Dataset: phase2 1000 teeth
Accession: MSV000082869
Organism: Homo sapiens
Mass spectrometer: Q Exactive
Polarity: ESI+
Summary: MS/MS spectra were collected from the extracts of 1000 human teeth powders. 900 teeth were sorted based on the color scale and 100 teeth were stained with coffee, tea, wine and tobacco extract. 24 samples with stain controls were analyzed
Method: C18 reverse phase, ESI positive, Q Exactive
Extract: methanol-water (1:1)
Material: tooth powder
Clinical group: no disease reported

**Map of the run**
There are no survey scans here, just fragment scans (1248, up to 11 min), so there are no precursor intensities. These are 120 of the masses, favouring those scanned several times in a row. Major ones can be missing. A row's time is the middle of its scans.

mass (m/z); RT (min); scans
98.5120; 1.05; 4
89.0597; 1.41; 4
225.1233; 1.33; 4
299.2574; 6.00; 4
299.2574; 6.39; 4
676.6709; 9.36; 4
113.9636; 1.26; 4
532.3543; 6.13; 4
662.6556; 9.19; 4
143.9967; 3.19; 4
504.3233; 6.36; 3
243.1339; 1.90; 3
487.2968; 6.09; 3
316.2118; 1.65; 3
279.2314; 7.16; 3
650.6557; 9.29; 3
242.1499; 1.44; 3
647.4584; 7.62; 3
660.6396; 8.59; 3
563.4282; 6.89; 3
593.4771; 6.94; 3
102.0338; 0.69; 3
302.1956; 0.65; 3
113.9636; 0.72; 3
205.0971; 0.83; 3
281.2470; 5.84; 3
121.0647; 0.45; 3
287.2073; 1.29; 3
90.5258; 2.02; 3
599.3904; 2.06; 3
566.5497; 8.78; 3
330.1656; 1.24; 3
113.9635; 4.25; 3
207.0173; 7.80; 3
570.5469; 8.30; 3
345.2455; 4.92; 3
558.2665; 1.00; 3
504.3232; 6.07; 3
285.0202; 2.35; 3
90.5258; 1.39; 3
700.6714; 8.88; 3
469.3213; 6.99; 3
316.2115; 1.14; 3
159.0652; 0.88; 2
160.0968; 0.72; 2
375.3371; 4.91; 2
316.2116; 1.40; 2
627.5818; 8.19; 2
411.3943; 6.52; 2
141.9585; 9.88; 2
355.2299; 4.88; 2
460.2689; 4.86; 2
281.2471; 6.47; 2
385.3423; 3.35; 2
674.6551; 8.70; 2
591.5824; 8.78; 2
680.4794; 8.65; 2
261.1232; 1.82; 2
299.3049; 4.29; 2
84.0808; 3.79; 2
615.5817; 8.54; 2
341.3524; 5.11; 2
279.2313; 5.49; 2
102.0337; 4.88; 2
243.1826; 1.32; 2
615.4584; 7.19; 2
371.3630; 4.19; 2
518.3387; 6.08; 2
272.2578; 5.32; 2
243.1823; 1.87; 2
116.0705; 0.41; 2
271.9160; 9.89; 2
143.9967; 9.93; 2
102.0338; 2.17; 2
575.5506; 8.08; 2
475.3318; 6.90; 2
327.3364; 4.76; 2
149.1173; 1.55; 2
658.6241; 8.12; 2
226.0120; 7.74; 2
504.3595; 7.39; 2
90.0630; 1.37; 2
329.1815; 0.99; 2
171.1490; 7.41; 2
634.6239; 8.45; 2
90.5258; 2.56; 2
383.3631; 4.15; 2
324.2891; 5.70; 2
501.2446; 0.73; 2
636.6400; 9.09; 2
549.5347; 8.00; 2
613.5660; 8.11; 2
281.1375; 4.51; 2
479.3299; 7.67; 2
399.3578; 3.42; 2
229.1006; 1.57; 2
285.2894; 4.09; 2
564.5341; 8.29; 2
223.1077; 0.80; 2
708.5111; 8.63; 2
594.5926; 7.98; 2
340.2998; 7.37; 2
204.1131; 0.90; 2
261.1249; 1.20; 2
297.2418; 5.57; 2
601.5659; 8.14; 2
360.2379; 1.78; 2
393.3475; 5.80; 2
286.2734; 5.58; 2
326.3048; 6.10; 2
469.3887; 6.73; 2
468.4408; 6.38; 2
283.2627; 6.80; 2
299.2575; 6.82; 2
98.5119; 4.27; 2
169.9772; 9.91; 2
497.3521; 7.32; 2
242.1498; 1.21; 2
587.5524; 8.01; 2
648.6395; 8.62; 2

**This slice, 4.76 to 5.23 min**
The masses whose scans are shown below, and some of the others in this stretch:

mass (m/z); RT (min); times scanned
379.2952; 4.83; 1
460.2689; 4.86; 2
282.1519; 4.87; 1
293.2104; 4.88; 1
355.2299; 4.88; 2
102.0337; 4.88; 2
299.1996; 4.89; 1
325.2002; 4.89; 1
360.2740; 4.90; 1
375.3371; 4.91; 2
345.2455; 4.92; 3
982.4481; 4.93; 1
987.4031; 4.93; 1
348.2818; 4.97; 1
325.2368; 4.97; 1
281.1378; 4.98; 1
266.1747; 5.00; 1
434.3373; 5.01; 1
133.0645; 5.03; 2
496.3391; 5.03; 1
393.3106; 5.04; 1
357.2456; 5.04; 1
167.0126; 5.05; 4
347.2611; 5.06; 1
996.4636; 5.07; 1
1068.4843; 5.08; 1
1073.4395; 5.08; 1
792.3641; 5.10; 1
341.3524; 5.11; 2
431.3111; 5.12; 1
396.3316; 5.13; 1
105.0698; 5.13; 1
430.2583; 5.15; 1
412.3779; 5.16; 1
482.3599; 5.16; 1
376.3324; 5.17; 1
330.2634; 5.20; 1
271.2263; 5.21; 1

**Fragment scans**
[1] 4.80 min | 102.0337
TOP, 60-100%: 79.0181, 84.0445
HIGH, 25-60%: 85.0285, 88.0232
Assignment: Not annotated.

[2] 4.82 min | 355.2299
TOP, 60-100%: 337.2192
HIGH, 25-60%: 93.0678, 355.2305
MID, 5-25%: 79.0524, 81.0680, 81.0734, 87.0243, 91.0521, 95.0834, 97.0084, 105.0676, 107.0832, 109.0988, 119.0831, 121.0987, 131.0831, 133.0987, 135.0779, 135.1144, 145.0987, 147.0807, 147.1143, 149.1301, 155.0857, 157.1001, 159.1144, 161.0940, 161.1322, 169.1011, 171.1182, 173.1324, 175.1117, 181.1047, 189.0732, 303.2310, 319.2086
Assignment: Tentative composition C20H35O3S+. A better scan would help confirm this. Much of the strong signal is not assigned to this ion.

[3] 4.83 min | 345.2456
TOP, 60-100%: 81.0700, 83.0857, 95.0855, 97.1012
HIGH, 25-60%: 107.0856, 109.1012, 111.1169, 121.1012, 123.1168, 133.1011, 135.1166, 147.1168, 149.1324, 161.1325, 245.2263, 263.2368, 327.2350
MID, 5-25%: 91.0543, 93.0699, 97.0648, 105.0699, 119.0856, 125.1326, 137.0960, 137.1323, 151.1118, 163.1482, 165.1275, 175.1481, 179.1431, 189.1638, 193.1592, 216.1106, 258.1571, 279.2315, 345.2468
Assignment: Tentative formulas, best first: C19H37O3S+ 0.69. Losses from the precursor: H2O to 327.2350. By mass alone: 109.1012 C8H13+, 97.1012 C7H13+, 95.0855 C7H11+, 83.0857 C6H11+, 81.0700 C6H9+.

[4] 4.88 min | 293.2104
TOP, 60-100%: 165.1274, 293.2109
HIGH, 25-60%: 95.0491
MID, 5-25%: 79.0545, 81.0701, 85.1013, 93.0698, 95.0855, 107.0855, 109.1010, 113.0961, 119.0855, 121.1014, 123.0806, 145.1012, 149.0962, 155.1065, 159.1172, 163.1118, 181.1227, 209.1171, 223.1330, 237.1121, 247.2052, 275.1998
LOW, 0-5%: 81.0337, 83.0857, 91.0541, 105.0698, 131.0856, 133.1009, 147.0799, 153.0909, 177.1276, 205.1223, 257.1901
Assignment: The ion is C18H29O3+.

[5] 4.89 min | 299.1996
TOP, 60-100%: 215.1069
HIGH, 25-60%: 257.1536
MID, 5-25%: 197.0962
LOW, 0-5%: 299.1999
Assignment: Assigned ions: 257.1536 C17H21O2+, 215.1069 C14H15O2+, 197.0962 C14H13O+. Tentative composition C20H27O2+.

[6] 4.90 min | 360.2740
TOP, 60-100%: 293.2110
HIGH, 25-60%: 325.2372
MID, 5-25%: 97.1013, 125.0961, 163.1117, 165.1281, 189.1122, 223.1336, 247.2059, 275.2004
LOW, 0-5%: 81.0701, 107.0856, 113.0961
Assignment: C19H38NO5+; most likely C19H34O5 as [M+NH4]+. No structure assigned.

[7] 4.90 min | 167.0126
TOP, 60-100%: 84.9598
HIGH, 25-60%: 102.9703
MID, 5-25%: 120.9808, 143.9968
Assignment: Reads as inorganic or metal-containing ion.

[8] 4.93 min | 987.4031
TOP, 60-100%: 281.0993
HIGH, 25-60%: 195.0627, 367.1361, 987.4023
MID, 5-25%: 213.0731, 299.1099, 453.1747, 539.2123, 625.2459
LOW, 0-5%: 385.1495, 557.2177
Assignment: C44H68NaO23+; most likely C44H68O23 as [M+Na]+. No structure assigned.
Structure candidates for C44H68O23 [M+Na]+, most likely first: CC(O)CC(=O)OC(C)CC(=O)OC(C)CC(=O)OC(C)CC(=O)OC(C)CC(=O)OC(C)CC(=O)OC(C)CC(=O)OC(C)CC(=O)OC(C)CC(=O)OC(C)CC(=O)OC(C)CC(=O)O (in silico): 0.22; other: 0.78

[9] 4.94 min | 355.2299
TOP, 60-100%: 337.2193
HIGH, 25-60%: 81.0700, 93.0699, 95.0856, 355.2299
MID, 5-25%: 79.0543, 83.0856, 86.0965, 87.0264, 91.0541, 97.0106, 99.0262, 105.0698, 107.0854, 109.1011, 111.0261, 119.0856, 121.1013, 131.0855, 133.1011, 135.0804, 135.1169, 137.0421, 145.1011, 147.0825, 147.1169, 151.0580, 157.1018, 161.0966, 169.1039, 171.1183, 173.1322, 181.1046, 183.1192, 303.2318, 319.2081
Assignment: Losses from the precursor: H2O to 337.2193. By mass alone: 133.1011 C10H13+, 105.0698 C8H9+, 95.0856 C7H11+, 93.0699 C7H9+, 81.0700 C6H9+.

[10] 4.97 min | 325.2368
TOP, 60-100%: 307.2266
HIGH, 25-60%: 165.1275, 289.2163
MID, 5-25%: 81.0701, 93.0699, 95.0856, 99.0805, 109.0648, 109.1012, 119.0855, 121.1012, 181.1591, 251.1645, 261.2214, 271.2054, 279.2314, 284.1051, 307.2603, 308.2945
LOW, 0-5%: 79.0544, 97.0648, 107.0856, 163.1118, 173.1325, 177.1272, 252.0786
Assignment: Assigned product ions: 307.2266 C19H31O3+, 289.2163 C19H29O2+. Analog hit: FA 18:2;O | [M+H]+ | delta +27.9949 | +CO. Ion C19H33O4+, neutral C19H32O4. Treat the relationship as a lead only.

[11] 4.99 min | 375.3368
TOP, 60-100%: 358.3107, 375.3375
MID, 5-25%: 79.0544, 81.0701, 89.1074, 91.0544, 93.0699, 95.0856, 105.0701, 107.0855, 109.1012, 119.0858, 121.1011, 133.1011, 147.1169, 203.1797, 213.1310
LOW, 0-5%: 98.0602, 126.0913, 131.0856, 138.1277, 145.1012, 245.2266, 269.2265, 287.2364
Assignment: Tentatively the lipid FA 21:4 amide of 1,3-diaminopropane (C24H42N2O, [M+H]+).

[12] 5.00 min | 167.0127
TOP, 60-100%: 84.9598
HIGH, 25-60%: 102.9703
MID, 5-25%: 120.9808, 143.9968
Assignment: Reads as inorganic or metal-containing ion.

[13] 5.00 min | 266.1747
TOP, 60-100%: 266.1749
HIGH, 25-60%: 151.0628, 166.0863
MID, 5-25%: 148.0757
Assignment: Assigned ions: 166.0863 C9H12NO2+, 148.0757 C9H10NO+. C15H24NO3+; most likely C15H23NO3 as [M+H]+. No structure assigned.
Structure candidates for C15H23NO3 [M+H]+, most likely first: 2-butoxyethyl 4-(dimethylamino)benzoate, CCCCOCCOC(=O)c1ccc(N(C)C)cc1: 0.46; 6-hydroxyhexyl 4-(dimethylamino)benzoate, CN(C)c1ccc(C(=O)OCCCCCCO)cc1: 0.23; other: 0.31

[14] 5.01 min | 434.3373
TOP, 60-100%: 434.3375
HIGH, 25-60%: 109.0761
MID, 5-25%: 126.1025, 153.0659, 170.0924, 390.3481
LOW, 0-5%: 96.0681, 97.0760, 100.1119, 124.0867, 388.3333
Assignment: Peaks explained: 390.3481 C24H44N3O+, 388.3333 C24H42N3O+, 170.0924 C7H12N3O2+, 153.0659 C7H9N2O2+, 126.1025 C6H12N3+, 109.0761 C6H9N2+. C25H44N3O3+; most likely C25H43N3O3 as [M+H]+. No structure assigned.

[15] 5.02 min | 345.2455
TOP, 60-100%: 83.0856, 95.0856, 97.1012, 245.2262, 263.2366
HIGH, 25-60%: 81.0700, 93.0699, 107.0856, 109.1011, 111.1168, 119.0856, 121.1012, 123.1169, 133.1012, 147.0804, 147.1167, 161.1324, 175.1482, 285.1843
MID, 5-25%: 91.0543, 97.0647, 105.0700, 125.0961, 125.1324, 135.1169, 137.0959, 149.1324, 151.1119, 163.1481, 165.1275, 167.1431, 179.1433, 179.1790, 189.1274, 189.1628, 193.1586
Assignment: Tentative formulas, best first: C19H37O3S+ 0.42. By mass alone: 111.1168 C8H15+, 97.1012 C7H13+, 95.0856 C7H11+, 83.0856 C6H11+, 81.0700 C6H9+.

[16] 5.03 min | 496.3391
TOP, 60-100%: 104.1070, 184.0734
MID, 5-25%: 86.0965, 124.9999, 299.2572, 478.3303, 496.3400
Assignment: Assigned product ions: 478.3303 C24H49NO6P+, 184.0734 C5H15NO4P+, 104.1070 C5H14NO+, 86.0965 C5H12N+. Lipid: LPC 16:0 (C24H50NO7P, [M+H]+).

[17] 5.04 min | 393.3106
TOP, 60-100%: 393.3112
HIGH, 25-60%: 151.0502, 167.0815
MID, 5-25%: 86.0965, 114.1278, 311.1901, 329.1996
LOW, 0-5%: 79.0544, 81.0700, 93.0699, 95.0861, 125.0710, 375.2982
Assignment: Tentative composition C23H41N2O3+.

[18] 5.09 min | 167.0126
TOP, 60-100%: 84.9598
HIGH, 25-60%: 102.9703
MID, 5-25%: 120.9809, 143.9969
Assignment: Reads as inorganic or metal-containing ion.

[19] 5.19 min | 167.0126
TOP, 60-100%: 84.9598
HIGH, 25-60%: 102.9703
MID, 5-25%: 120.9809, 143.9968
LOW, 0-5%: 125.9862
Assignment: Reads as inorganic or metal-containing ion.

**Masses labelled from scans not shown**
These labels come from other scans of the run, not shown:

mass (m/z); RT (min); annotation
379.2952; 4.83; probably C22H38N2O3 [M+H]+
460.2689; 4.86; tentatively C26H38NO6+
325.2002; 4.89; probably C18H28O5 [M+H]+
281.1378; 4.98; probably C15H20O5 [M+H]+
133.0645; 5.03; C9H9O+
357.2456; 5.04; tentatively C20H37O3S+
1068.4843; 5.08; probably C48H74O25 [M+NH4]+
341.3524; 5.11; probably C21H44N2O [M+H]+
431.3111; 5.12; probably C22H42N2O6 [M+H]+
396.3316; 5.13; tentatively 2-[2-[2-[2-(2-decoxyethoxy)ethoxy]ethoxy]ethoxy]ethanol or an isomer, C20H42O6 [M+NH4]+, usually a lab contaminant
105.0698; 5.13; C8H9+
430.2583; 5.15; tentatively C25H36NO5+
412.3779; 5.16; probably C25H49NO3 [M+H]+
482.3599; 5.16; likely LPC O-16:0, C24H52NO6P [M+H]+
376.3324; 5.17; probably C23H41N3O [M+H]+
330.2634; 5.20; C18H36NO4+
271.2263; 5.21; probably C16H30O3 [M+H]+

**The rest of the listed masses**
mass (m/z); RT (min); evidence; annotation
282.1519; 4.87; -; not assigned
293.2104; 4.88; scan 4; C18H29O3+
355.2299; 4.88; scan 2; tentatively C20H35O3S+ (the spectrum may be mixed)
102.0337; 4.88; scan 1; not assigned
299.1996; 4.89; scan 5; tentatively C20H27O2+
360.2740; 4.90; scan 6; probably C19H34O5 [M+NH4]+
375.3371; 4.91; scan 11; tentatively FA 21:4 amide of 1,3-diaminopropane, C24H42N2O [M+H]+
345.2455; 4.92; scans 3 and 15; not assigned
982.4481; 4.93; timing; probably [M+NH4]+ of the molecule that gives 987.4031 (C44H68O23)
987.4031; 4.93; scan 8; probably C44H68O23 [M+Na]+
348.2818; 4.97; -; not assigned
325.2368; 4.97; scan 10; probably C19H32O4 [M+H]+
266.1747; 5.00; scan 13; probably C15H23NO3 [M+H]+
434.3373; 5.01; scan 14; probably C25H43N3O3 [M+H]+
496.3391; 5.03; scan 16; LPC 16:0, C24H50NO7P [M+H]+
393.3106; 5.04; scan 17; tentatively C23H41N2O3+
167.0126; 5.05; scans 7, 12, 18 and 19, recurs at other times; probably an inorganic or metal-containing ion (perhaps background, or a peak's tail)
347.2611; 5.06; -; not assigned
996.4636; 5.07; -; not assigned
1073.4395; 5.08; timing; probably [M+Na]+ of the molecule that gives 1068.4843 (C48H74O25)
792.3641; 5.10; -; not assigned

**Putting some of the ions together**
- At 4.93 min, 2 masses probably come from one molecule, C44H68O23: 987.4031 [M+Na]+ and 982.4481 [M+NH4]+.
- At 5.08 min, 2 masses probably come from one molecule, C48H74O25: 1068.4843 [M+NH4]+ and 1073.4395 [M+Na]+.